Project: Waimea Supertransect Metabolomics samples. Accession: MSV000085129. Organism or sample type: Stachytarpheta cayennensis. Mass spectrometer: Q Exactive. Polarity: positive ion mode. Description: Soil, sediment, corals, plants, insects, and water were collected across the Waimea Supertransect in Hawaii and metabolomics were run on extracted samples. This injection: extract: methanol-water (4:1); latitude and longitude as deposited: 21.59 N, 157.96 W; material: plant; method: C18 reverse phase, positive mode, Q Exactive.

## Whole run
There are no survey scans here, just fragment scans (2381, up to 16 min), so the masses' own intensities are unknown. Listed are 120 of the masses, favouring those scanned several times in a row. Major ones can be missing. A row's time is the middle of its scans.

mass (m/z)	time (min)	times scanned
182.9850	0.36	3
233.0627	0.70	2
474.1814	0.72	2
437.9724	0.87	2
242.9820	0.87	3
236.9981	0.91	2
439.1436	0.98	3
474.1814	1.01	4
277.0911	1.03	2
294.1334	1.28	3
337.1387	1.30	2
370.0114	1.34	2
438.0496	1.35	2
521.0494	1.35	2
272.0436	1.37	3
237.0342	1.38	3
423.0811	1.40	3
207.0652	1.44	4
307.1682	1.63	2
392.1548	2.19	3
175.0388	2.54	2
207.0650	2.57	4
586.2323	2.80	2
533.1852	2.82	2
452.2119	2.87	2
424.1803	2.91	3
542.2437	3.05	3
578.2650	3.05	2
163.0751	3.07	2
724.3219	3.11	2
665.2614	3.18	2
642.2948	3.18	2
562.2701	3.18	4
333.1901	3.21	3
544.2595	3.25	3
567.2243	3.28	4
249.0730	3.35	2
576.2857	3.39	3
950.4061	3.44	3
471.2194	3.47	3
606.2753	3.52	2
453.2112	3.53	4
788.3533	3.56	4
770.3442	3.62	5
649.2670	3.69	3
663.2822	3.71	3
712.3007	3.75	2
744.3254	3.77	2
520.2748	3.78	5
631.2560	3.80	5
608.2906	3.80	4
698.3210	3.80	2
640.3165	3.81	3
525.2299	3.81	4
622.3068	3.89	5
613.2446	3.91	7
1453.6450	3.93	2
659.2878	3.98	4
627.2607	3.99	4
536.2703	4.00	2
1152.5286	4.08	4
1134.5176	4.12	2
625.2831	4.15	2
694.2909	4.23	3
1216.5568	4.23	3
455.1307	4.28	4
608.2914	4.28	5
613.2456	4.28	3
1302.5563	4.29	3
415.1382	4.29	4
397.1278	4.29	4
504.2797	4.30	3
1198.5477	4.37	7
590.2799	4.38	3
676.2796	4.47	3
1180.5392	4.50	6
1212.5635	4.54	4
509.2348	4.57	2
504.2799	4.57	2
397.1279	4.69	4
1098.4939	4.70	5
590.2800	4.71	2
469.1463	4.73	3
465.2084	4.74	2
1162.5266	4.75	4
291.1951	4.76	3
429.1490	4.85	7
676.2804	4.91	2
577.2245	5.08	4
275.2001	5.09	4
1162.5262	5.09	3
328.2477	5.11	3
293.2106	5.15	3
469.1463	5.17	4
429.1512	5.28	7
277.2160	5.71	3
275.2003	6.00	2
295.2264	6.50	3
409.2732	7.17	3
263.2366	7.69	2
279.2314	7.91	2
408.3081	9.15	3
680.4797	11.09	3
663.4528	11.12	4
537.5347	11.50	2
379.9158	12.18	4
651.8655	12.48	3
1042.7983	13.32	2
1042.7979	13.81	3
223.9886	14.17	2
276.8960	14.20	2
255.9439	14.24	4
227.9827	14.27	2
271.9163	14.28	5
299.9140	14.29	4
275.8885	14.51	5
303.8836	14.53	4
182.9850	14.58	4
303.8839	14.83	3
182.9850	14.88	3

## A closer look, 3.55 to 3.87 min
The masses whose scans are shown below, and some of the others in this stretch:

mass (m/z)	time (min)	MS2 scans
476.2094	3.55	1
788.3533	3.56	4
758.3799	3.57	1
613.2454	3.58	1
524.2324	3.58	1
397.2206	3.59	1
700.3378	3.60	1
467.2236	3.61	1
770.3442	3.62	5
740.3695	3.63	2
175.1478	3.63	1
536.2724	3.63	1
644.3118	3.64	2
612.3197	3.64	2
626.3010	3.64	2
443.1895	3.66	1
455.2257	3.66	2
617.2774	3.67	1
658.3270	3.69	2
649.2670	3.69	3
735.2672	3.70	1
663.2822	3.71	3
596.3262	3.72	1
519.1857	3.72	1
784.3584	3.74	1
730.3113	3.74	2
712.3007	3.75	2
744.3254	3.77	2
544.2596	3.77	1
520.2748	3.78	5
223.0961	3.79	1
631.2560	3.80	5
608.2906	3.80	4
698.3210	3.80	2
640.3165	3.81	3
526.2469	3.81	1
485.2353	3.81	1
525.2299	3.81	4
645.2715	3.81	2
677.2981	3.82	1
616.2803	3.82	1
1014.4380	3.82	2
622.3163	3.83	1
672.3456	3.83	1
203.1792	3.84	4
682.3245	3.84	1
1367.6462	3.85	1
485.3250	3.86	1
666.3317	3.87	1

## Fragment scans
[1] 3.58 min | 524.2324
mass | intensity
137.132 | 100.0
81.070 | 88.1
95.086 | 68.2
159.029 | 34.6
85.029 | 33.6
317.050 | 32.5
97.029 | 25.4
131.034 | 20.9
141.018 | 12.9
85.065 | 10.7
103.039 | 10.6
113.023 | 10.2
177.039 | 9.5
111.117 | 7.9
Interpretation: C22H38NO13+; most likely C22H34O13 as [M+NH4]+. No structure assigned. Confidence 0.98.
Peak formulas, by exact mass: m/z 177.039 C6H9O6+; m/z 159.029 C6H7O5+; m/z 141.018 C6H5O4+; m/z 137.132 C10H17+; m/z 131.034 C5H7O4+; m/z 113.023 C5H5O3+; m/z 111.117 C8H15+; m/z 103.039 C4H7O3+; m/z 97.029 C5H5O2+; m/z 95.086 C7H11+; m/z 85.065 C5H9O+; m/z 85.029 C4H5O2+; m/z 81.070 C6H9+

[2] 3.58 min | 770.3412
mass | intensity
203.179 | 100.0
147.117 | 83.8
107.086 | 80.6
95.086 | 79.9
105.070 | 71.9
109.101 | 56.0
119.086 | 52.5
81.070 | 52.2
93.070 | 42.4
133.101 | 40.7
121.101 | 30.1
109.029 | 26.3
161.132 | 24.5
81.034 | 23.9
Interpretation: Low-mass fragments fit 161.132 C12H17+, 147.117 C11H15+, 133.101 C10H13+, 121.101 C9H13+, 119.086 C9H11+, 109.101 C8H13+, 109.029 C6H5O2+, 107.086 C8H11+, 105.070 C8H9+, 95.086 C7H11+, 93.070 C7H9+, 81.070 C6H9+, 81.034 C5H5O+. Formula: undetermined. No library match.

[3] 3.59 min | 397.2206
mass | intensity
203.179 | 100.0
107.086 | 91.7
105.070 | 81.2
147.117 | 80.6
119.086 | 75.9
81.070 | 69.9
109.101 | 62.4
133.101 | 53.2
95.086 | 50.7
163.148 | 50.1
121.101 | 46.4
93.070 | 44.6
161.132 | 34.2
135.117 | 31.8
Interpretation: Composition C21H33O7+; not identified further. Confidence 1.00.
Peak formulas, by exact mass: m/z 203.179 C15H23+ loss of C6H10O7; m/z 163.148 C12H19+; m/z 161.132 C12H17+; m/z 147.117 C11H15+; m/z 135.117 C10H15+; m/z 133.101 C10H13+; m/z 121.101 C9H13+; m/z 119.086 C9H11+; m/z 109.101 C8H13+; m/z 107.086 C8H11+; m/z 105.070 C8H9+; m/z 95.086 C7H11+; m/z 93.070 C7H9+; m/z 81.070 C6H9+

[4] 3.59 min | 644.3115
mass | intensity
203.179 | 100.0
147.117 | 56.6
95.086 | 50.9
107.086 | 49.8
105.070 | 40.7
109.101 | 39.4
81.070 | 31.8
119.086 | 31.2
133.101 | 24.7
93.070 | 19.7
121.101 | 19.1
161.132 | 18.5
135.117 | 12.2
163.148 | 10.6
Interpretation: Tentative composition C27H50NO16+. Another ion of the same compound would help confirm this. Confidence 0.75.
Peak formulas, by exact mass: m/z 203.179 C15H23+; m/z 163.148 C12H19+; m/z 161.132 C12H17+; m/z 147.117 C11H15+; m/z 135.117 C10H15+; m/z 133.101 C10H13+; m/z 121.101 C9H13+; m/z 119.086 C9H11+; m/z 109.101 C8H13+; m/z 107.086 C8H11+; m/z 105.070 C8H9+; m/z 95.086 C7H11+; m/z 93.070 C7H9+; m/z 81.070 C6H9+

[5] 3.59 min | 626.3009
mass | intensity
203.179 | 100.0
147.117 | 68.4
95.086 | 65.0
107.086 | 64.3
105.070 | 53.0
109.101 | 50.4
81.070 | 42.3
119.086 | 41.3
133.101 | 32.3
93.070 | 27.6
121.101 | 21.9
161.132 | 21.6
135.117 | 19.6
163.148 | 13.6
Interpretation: C27H48NO15+; most likely C27H44O15 as [M+NH4]+. No structure assigned. Confidence 0.77.
Peak formulas, by exact mass: m/z 203.179 C15H23+; m/z 163.148 C12H19+; m/z 161.132 C12H17+; m/z 147.117 C11H15+; m/z 135.117 C10H15+; m/z 133.101 C10H13+; m/z 121.101 C9H13+; m/z 119.086 C9H11+; m/z 109.101 C8H13+; m/z 107.086 C8H11+; m/z 105.070 C8H9+; m/z 95.086 C7H11+; m/z 93.070 C7H9+; m/z 81.070 C6H9+

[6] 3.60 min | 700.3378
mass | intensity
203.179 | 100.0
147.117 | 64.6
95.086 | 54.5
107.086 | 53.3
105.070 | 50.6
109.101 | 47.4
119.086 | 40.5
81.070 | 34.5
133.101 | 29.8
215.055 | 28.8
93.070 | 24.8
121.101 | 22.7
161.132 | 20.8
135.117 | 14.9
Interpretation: Formula candidates: C30H54NO17+ 0.81. Under C30H54NO17+: fragments: 215.055 C9H11O6+, 203.179 C15H23+, 161.132 C12H17+, 147.117 C11H15+, 135.117 C10H15+, 133.101 C10H13+, 121.101 C9H13+, 119.086 C9H11+, 109.101 C8H13+, 107.086 C8H11+, 105.070 C8H9+, 95.086 C7H11+, 93.070 C7H9+, 81.070 C6H9+. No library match.

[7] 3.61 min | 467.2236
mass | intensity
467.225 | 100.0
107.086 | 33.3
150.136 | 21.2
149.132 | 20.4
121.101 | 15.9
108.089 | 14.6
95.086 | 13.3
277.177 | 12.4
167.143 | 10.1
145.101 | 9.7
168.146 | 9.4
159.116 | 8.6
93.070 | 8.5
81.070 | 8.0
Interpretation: Low-mass fragments fit 167.143 C11H19O+, 149.132 C11H17+, 145.101 C11H13+, 121.101 C9H13+, 107.086 C8H11+, 95.086 C7H11+, 93.070 C7H9+, 81.070 C6H9+. Formula: undetermined. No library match.

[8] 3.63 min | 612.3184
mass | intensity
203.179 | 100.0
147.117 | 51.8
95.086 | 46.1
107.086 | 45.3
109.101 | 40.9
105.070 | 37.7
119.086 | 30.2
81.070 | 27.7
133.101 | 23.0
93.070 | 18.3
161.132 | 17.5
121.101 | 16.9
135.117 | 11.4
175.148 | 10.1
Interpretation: Low-mass fragments fit 161.132 C12H17+, 147.117 C11H15+, 135.117 C10H15+, 133.101 C10H13+, 121.101 C9H13+, 119.086 C9H11+, 109.101 C8H13+, 107.086 C8H11+, 105.070 C8H9+, 95.086 C7H11+, 93.070 C7H9+, 81.070 C6H9+. Formula: undetermined. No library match.

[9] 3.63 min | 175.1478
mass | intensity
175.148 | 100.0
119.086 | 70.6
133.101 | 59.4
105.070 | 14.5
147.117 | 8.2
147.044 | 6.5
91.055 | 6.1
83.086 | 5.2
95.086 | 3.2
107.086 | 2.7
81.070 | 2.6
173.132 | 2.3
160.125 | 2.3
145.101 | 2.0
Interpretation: Composition C13H19+; not identified further. Confidence 1.00.
Peak formulas, by exact mass: m/z 175.148 C13H19+ precursor; m/z 147.117 C11H15+ loss of C2H4; m/z 133.101 C10H13+ loss of C3H6; m/z 119.086 C9H11+ loss of C4H8; m/z 105.070 C8H9+ loss of C5H10; m/z 95.086 C7H11+ loss of C6H8; m/z 91.055 C7H7+ loss of C6H12; m/z 83.086 C6H11+ loss of C7H8

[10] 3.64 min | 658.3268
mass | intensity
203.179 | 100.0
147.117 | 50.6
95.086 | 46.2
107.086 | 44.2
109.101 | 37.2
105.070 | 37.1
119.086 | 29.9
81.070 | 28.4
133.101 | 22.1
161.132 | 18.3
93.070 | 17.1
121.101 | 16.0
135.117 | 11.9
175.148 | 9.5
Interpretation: Tentative composition C28H52NO16+. Confidence 0.50.
Peak formulas, by exact mass: m/z 203.179 C15H23+; m/z 175.148 C13H19+; m/z 161.132 C12H17+; m/z 147.117 C11H15+; m/z 135.117 C10H15+; m/z 133.101 C10H13+; m/z 121.101 C9H13+; m/z 119.086 C9H11+; m/z 109.101 C8H13+; m/z 107.086 C8H11+; m/z 105.070 C8H9+; m/z 95.086 C7H11+; m/z 93.070 C7H9+; m/z 81.070 C6H9+

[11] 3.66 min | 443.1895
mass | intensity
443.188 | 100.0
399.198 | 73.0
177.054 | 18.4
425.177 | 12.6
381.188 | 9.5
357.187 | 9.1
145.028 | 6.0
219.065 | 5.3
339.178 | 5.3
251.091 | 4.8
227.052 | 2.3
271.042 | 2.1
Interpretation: C19H32NaO10+; most likely C19H32O10 as [M+Na]+. No structure assigned. Confidence 0.93.
Peak formulas, by exact mass: m/z 443.188 C19H32NaO10+ precursor; m/z 399.198 C18H32NaO8+ loss of CO2; m/z 381.188 C18H30NaO7+ loss of CH2O3; m/z 339.178 C16H28NaO6+ loss of C3H4O4; m/z 219.065 C12H11O4+; m/z 177.054 C10H9O3+; m/z 145.028 C9H5O2+

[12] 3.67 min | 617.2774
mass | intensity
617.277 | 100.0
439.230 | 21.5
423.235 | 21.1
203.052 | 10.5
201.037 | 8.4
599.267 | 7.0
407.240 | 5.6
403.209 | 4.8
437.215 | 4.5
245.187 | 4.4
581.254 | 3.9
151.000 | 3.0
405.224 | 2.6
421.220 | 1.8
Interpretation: C27H46NaO14+; most likely C27H46O14 as [M+Na]+. No structure assigned. Confidence 0.97.
Peak formulas, by exact mass: m/z 617.277 C27H46NaO14+ precursor; m/z 599.267 C27H44NaO13+ loss of H2O; m/z 439.230 C21H36NaO8+ loss of C6H10O6; m/z 437.215 C21H34NaO8+ loss of C6H12O6; m/z 423.235 C21H36NaO7+ loss of C6H10O7; m/z 421.220 C21H34NaO7+ loss of C6H12O7; m/z 407.240 C21H36NaO6+; m/z 405.224 C21H34NaO6+; m/z 403.209 C21H32NaO6+; m/z 245.187 C15H26NaO+; m/z 203.052 C6H12NaO6+; m/z 201.037 C6H10NaO6+; m/z 151.000 C5H4NaO4+

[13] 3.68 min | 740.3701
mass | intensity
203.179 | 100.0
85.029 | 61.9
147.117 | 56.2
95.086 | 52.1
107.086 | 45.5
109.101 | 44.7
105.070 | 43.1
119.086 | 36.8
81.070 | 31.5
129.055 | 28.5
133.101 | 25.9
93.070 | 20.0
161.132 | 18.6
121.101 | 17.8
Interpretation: Low-mass fragments fit 161.132 C12H17+, 147.117 C11H15+, 133.101 C10H13+, 129.055 C6H9O3+, 121.101 C9H13+, 119.086 C9H11+, 109.101 C8H13+, 107.086 C8H11+, 105.070 C8H9+, 95.086 C7H11+, 93.070 C7H9+, 85.029 C4H5O2+, 81.070 C6H9+. Formula candidates: C33H58NO17+ 0.34. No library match.

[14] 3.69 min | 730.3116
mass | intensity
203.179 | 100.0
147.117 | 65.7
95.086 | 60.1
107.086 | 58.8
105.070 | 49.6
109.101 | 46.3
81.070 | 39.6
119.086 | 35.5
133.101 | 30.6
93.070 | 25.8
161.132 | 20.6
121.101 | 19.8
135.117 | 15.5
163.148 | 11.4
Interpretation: Formula only (level 4): C30H48O19, [M+NH4]+.
Peak formulas, by exact mass: m/z 203.179 C15H23+; m/z 163.148 C12H19+; m/z 161.132 C12H17+; m/z 147.117 C11H15+; m/z 135.117 C10H15+; m/z 133.101 C10H13+; m/z 121.101 C9H13+; m/z 119.086 C9H11+; m/z 109.101 C8H13+; m/z 107.086 C8H11+; m/z 105.070 C8H9+; m/z 95.086 C7H11+; m/z 93.070 C7H9+; m/z 81.070 C6H9+

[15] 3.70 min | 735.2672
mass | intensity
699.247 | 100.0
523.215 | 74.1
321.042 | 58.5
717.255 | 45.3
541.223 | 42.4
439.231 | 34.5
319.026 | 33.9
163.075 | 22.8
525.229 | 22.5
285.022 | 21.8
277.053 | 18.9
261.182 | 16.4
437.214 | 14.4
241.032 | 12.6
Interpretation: Comes out with scan 14, and together they fit one molecule, C30H48O19, as [M+NH4]+ there and [M+Na]+ here. Without that clue: Formula only (level 4): C35H41F3N4O8S, [M+H]+.
Peak formulas, by exact mass: m/z 717.255 C35H40F3N4O7S+ loss of H2O; m/z 699.247 C35H38F3N4O6S+ loss of 2 H2O; m/z 163.075 C10H11O2+

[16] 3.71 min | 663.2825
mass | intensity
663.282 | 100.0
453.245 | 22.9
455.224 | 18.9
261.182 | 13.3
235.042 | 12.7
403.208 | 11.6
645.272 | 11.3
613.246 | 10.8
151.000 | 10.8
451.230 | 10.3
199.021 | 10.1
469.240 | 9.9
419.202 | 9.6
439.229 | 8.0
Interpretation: Tentative composition C28H48NaO16+. Another ion of the same compound would help confirm this. Confidence 0.62.
Peak formulas, by exact mass: m/z 663.282 C28H48NaO16+ precursor; m/z 645.272 C28H46NaO15+ loss of H2O; m/z 453.245 C22H38NaO8+; m/z 451.230 C22H36NaO8+; m/z 403.208 C21H32NaO6+; m/z 261.182 C15H26NaO2+; m/z 235.042 C6H12NaO8+; m/z 199.021 C6H8NaO6+; m/z 151.000 C5H4NaO4+

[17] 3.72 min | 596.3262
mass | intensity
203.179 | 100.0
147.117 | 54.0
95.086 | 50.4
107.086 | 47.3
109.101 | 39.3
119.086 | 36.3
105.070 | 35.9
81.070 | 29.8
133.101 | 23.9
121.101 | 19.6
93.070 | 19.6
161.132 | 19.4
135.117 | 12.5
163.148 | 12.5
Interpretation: C27H50NO13+; most likely C27H46O13 as [M+NH4]+. No structure assigned. Confidence 0.98.
Peak formulas, by exact mass: m/z 203.179 C15H23+; m/z 163.148 C12H19+; m/z 161.132 C12H17+; m/z 147.117 C11H15+; m/z 135.117 C10H15+; m/z 133.101 C10H13+; m/z 121.101 C9H13+; m/z 119.086 C9H11+; m/z 109.101 C8H13+; m/z 107.086 C8H11+; m/z 105.070 C8H9+; m/z 95.086 C7H11+; m/z 93.070 C7H9+; m/z 81.070 C6H9+

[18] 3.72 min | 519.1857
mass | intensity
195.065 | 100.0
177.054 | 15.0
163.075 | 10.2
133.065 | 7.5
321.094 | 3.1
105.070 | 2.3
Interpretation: Tentative composition C26H31O11+. Confidence 0.78.
Peak formulas, by exact mass: m/z 195.065 C10H11O4+; m/z 177.054 C10H9O3+; m/z 163.075 C10H11O2+; m/z 133.065 C9H9O+

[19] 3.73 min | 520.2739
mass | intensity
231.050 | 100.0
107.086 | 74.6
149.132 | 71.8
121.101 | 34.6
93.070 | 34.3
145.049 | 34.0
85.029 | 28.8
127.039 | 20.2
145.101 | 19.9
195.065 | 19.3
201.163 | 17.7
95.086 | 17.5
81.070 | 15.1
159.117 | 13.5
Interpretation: C24H42NO11+; most likely C24H38O11 as [M+NH4]+. No structure assigned. Confidence 0.99.
Peak formulas, by exact mass: m/z 231.050 C9H11O7+; m/z 201.163 C15H21+; m/z 195.065 C10H11O4+; m/z 159.117 C12H15+; m/z 149.132 C11H17+; m/z 145.101 C11H13+; m/z 145.049 C6H9O4+; m/z 127.039 C6H7O3+; m/z 121.101 C9H13+; m/z 107.086 C8H11+; m/z 95.086 C7H11+; m/z 93.070 C7H9+; m/z 85.029 C4H5O2+; m/z 81.070 C6H9+

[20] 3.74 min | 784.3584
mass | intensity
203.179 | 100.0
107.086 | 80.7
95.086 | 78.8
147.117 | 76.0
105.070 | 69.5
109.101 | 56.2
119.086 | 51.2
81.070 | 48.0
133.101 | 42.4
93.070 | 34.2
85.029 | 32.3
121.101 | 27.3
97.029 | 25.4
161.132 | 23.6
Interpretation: Low-mass fragments fit 161.132 C12H17+, 147.117 C11H15+, 133.101 C10H13+, 121.101 C9H13+, 119.086 C9H11+, 109.101 C8H13+, 107.086 C8H11+, 105.070 C8H9+, 97.029 C5H5O2+, 95.086 C7H11+, 93.070 C7H9+, 85.029 C4H5O2+, 81.070 C6H9+. Formula: undetermined. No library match.

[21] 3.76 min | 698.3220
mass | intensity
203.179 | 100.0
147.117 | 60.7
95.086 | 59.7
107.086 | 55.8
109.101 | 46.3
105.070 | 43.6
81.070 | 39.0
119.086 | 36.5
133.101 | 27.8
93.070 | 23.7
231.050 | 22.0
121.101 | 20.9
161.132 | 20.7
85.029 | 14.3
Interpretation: C30H52NO17+; most likely C30H48O17 as [M+NH4]+. No structure assigned. Confidence 0.74.
Peak formulas, by exact mass: m/z 231.050 C9H11O7+; m/z 203.179 C15H23+; m/z 161.132 C12H17+; m/z 147.117 C11H15+; m/z 133.101 C10H13+; m/z 121.101 C9H13+; m/z 119.086 C9H11+; m/z 109.101 C8H13+; m/z 107.086 C8H11+; m/z 105.070 C8H9+; m/z 95.086 C7H11+; m/z 93.070 C7H9+; m/z 85.029 C4H5O2+; m/z 81.070 C6H9+

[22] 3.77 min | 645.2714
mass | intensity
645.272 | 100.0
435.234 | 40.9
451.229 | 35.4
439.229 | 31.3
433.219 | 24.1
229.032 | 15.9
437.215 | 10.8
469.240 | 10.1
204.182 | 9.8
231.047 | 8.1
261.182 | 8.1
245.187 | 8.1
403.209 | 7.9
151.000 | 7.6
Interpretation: Tentative composition C28H46NaO15+. A better scan would help confirm this. Confidence 0.76.
Peak formulas, by exact mass: m/z 645.272 C28H46NaO15+ precursor; m/z 469.240 C22H38NaO9+ loss of C6H8O6; m/z 437.215 C21H34NaO8+; m/z 433.219 C22H34NaO7+; m/z 403.209 C21H32NaO6+; m/z 261.182 C15H26NaO2+; m/z 245.187 C15H26NaO+; m/z 231.047 C7H12NaO7+; m/z 229.032 C7H10NaO7+; m/z 151.000 C5H4NaO4+

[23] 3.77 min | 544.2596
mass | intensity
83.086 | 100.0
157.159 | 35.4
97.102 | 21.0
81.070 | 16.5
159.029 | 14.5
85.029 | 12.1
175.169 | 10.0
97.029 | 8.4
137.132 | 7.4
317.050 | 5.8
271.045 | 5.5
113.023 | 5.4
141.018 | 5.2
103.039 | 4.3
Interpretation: Tentative composition C22H42NO14+. Another ion of the same compound would help confirm this. Confidence 0.81.
Peak formulas, by exact mass: m/z 271.045 C11H11O8+; m/z 175.169 C10H23O2+; m/z 159.029 C6H7O5+; m/z 157.159 C10H21O+; m/z 141.018 C6H5O4+; m/z 137.132 C10H17+; m/z 113.023 C5H5O3+; m/z 103.039 C4H7O3+; m/z 97.102 C7H13+; m/z 97.029 C5H5O2+; m/z 85.029 C4H5O2+; m/z 83.086 C6H11+; m/z 81.070 C6H9+

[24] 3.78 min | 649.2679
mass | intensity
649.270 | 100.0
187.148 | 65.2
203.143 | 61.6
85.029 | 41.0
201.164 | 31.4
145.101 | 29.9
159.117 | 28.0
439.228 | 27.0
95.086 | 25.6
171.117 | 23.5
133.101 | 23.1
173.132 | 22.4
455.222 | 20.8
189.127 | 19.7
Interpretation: Tentative composition C27H46NaO16+. A better scan would help confirm this. Confidence 0.78.
Peak formulas, by exact mass: m/z 649.270 C27H46NaO16+ precursor; m/z 203.143 C14H19O+; m/z 201.164 C15H21+; m/z 189.127 C13H17O+; m/z 187.148 C14H19+; m/z 173.132 C13H17+; m/z 171.117 C13H15+; m/z 159.117 C12H15+; m/z 145.101 C11H13+; m/z 133.101 C10H13+; m/z 95.086 C7H11+; m/z 85.029 C4H5O2+

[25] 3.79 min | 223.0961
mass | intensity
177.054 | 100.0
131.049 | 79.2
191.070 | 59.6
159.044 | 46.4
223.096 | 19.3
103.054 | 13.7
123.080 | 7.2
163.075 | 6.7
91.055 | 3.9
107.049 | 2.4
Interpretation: C12H15O4+; most likely C12H14O4 as [M+H]+. No structure assigned. Confidence 0.91.
Structure candidates for C12H14O4 [M+H]+, most likely first: dimethyl 2-benzylpropanedioate, COC(=O)C(Cc1ccccc1)C(=O)OC (6%); dimethyl 3,3a,6,6a-tetrahydropentalene-1,4-dicarboxylate, COC(=O)C1=CCC2C(C(=O)OC)=CCC12 (4%); none of these (90%)
Peak formulas, by exact mass: m/z 223.096 C12H15O4+ precursor; m/z 191.070 C11H11O3+ loss of CH4O; m/z 177.054 C10H9O3+ loss of C2H6O; m/z 163.075 C10H11O2+ loss of C2H4O2; m/z 159.044 C10H7O2+; m/z 131.049 C9H7O+ loss of C3H8O3; m/z 123.080 C8H11O+ loss of C4H4O3; m/z 103.054 C8H7+ loss of C4H8O4

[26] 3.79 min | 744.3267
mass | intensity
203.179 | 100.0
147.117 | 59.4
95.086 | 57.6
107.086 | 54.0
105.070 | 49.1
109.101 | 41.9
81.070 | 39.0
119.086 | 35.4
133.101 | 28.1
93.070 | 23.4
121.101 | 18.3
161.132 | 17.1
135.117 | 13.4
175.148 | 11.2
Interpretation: Formula candidates: C31H54NO19+ 0.88. Top candidate: [M+NH4]+ of C31H50O19. Under C31H54NO19+: fragment formulas: 203.179 C15H23+, 175.148 C13H19+, 161.132 C12H17+, 147.117 C11H15+, 135.117 C10H15+, 133.101 C10H13+, 121.101 C9H13+, 119.086 C9H11+, 109.101 C8H13+, 107.086 C8H11+, 105.070 C8H9+, 95.086 C7H11+, 93.070 C7H9+, 81.070 C6H9+. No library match.

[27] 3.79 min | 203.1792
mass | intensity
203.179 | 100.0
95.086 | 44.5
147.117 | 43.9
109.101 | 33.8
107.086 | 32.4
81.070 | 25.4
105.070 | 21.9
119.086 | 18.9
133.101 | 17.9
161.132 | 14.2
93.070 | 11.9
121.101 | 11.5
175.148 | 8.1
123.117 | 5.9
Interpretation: Composition C15H23+; not identified further. Confidence 1.00.
Peak formulas, by exact mass: m/z 203.179 C15H23+ precursor; m/z 175.148 C13H19+ loss of C2H4; m/z 161.132 C12H17+ loss of C3H6; m/z 147.117 C11H15+ loss of C4H8; m/z 133.101 C10H13+ loss of C5H10; m/z 123.117 C9H15+ loss of C6H8; m/z 121.101 C9H13+ loss of C6H10; m/z 119.086 C9H11+ loss of C6H12; m/z 109.101 C8H13+ loss of C7H10; m/z 107.086 C8H11+ loss of C7H12; m/z 105.070 C8H9+ loss of C7H14; m/z 95.086 C7H11+ loss of C8H12; m/z 93.070 C7H9+ loss of C8H14; m/z 81.070 C6H9+ loss of C9H14

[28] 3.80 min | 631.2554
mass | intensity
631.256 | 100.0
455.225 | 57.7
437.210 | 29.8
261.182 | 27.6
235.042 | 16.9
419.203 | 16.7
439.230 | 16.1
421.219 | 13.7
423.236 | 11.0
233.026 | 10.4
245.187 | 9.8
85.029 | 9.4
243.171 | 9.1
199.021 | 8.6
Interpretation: C27H44NaO15+; most likely C27H44O15 as [M+Na]+. No structure assigned. Confidence 0.87.
Peak formulas, by exact mass: m/z 631.256 C27H44NaO15+ precursor; m/z 455.225 C21H36NaO9+ loss of C6H8O6; m/z 439.230 C21H36NaO8+ loss of C6H8O7; m/z 423.236 C21H36NaO7+; m/z 421.219 C21H34NaO7+; m/z 261.182 C15H26NaO2+; m/z 245.187 C15H26NaO+; m/z 235.042 C6H12NaO8+; m/z 233.026 C6H10NaO8+; m/z 199.021 C6H8NaO6+; m/z 85.029 C4H5O2+

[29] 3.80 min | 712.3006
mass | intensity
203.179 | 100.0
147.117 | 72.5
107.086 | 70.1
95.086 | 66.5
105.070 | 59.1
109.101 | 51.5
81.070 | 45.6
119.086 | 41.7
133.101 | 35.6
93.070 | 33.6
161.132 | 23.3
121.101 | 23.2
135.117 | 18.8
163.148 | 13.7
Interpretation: Formula candidates: C30H50NO18+ 0.80. Top candidate: [M+NH4]+ of C30H46O18. Under C30H50NO18+: fragments: 203.179 C15H23+, 163.148 C12H19+, 161.132 C12H17+, 147.117 C11H15+, 135.117 C10H15+, 133.101 C10H13+, 121.101 C9H13+, 119.086 C9H11+, 109.101 C8H13+, 107.086 C8H11+, 105.070 C8H9+, 95.086 C7H11+, 93.070 C7H9+, 81.070 C6H9+. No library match.

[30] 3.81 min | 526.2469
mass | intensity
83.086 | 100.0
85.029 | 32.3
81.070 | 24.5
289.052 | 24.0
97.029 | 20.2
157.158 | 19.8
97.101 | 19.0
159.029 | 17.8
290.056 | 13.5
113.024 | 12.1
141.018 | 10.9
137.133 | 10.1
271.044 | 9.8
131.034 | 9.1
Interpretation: C22H40NO13+; most likely C22H36O13 as [M+NH4]+. No structure assigned. A better scan would help confirm this. Confidence 0.82.
Peak formulas, by exact mass: m/z 271.044 C11H11O8+; m/z 159.029 C6H7O5+; m/z 157.158 C10H21O+; m/z 141.018 C6H5O4+; m/z 137.133 C10H17+; m/z 131.034 C5H7O4+; m/z 113.024 C5H5O3+; m/z 97.101 C7H13+; m/z 97.029 C5H5O2+; m/z 85.029 C4H5O2+; m/z 83.086 C6H11+; m/z 81.070 C6H9+

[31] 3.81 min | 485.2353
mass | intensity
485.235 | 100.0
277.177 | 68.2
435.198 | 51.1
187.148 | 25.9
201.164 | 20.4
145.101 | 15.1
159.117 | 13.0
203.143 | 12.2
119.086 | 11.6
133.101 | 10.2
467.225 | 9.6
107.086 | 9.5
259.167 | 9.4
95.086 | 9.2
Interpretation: Formula candidates: C22H38NaO10+ 0.67. Top candidate: [M+Na]+ of C22H38O10. Under C22H38NaO10+: assigned ions: 467.225 C22H36NaO9+, 277.177 C15H26NaO3+, 259.167 C15H24NaO2+, 203.143 C14H19O+, 201.164 C15H21+, 187.148 C14H19+, 159.117 C12H15+, 145.101 C11H13+, 133.101 C10H13+, 119.086 C9H11+, 107.086 C8H11+, 95.086 C7H11+. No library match.

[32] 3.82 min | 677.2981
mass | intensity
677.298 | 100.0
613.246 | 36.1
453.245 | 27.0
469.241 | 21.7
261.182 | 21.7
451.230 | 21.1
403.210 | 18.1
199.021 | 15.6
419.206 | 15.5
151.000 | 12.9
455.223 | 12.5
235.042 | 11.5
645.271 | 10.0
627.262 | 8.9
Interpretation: Formula: undetermined. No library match.

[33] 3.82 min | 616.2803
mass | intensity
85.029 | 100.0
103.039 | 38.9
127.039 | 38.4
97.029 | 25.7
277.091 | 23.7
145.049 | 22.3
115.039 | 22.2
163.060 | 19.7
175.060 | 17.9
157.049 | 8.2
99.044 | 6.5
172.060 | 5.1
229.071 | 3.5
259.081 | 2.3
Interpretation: Low-mass fragments fit 127.039 C6H7O3+, 115.039 C5H7O3+, 103.039 C4H7O3+, 99.044 C5H7O2+, 97.029 C5H5O2+, 85.029 C4H5O2+. Formula: undetermined. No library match.

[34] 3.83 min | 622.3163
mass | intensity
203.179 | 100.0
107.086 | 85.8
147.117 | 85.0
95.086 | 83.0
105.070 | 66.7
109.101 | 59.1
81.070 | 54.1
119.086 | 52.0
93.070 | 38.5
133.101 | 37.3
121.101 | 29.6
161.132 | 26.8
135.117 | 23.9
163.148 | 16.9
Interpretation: Low-mass fragments fit 163.148 C12H19+, 161.132 C12H17+, 147.117 C11H15+, 135.117 C10H15+, 133.101 C10H13+, 121.101 C9H13+, 119.086 C9H11+, 109.101 C8H13+, 107.086 C8H11+, 105.070 C8H9+, 95.086 C7H11+, 93.070 C7H9+, 81.070 C6H9+. Formula candidates: C39H44NO6+ 0.34. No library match.

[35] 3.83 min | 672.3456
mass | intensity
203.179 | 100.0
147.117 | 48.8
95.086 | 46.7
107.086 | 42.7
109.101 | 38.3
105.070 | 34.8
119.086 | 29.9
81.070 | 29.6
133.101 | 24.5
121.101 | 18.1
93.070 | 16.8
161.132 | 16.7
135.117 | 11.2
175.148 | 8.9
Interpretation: Tentative composition C29H54NO16+. Another ion of the same compound would help confirm this. Confidence 0.65.
Peak formulas, by exact mass: m/z 203.179 C15H23+; m/z 175.148 C13H19+; m/z 161.132 C12H17+; m/z 147.117 C11H15+; m/z 135.117 C10H15+; m/z 133.101 C10H13+; m/z 121.101 C9H13+; m/z 119.086 C9H11+; m/z 109.101 C8H13+; m/z 107.086 C8H11+; m/z 105.070 C8H9+; m/z 95.086 C7H11+; m/z 93.070 C7H9+; m/z 81.070 C6H9+

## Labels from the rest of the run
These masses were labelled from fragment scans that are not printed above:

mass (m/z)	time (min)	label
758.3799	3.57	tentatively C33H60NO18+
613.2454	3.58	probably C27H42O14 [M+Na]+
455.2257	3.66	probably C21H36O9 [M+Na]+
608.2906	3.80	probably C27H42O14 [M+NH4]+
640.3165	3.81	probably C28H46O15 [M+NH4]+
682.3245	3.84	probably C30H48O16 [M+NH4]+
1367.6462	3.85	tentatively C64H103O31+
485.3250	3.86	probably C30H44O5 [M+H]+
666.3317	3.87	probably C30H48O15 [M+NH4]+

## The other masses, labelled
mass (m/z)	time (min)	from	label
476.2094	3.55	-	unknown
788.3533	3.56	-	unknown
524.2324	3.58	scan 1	probably C22H34O13 [M+NH4]+
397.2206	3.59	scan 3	C21H33O7+
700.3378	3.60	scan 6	unknown
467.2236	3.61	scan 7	unknown
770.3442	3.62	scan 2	unknown
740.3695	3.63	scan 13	unknown
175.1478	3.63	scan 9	C13H19+
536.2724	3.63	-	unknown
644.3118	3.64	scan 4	tentatively C27H50NO16+
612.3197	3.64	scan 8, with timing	probably [M+NH4]+ of the molecule that gives 617.2774 (C27H46O14)
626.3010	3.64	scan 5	probably C27H44O15 [M+NH4]+
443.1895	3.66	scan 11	probably C19H32O10 [M+Na]+
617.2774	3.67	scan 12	probably C27H46O14 [M+Na]+
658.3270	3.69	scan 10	tentatively C28H52NO16+
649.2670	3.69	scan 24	tentatively C27H46NaO16+
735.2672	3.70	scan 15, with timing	probably C35H41F3N4O8S [M+H]+, though it may just be [M+Na]+ of the molecule that gives 730.3113 (C30H48O19)
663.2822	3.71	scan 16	tentatively C28H48NaO16+
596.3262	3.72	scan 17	probably C27H46O13 [M+NH4]+
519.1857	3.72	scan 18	tentatively C26H31O11+
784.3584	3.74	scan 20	unknown
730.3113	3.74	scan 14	probably C30H48O19 [M+NH4]+
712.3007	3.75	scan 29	unknown
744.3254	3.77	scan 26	unknown
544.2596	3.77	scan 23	tentatively C22H42NO14+
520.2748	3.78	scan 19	probably C24H38O11 [M+NH4]+
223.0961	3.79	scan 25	probably C12H14O4 [M+H]+
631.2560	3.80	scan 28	probably C27H44O15 [M+Na]+
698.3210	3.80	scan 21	probably C30H48O17 [M+NH4]+
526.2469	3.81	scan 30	probably C22H36O13 [M+NH4]+
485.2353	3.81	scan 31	unknown
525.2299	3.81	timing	probably [M+Na]+ of the molecule that gives 520.2748 (C24H38O11)
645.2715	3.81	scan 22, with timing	probably [M+Na]+ of the molecule that gives 640.3165 (C28H46O15)
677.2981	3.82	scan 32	unknown
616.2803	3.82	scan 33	unknown
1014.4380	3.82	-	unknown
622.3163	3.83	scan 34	unknown
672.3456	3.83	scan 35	tentatively C29H54NO16+
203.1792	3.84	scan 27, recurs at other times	C15H23+ (perhaps background, or a peak's tail)

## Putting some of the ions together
- At 3.67 min, 2 masses probably come from one molecule, C27H46O14: 617.2774 [M+Na]+ and 612.3197 [M+NH4]+.
- At 3.78 min, 2 masses probably come from one molecule, C24H38O11: 520.2748 [M+NH4]+ and 525.2299 [M+Na]+.
- At 3.81 min, 2 masses probably come from one molecule, C28H46O15: 640.3165 [M+NH4]+ and 645.2715 [M+Na]+.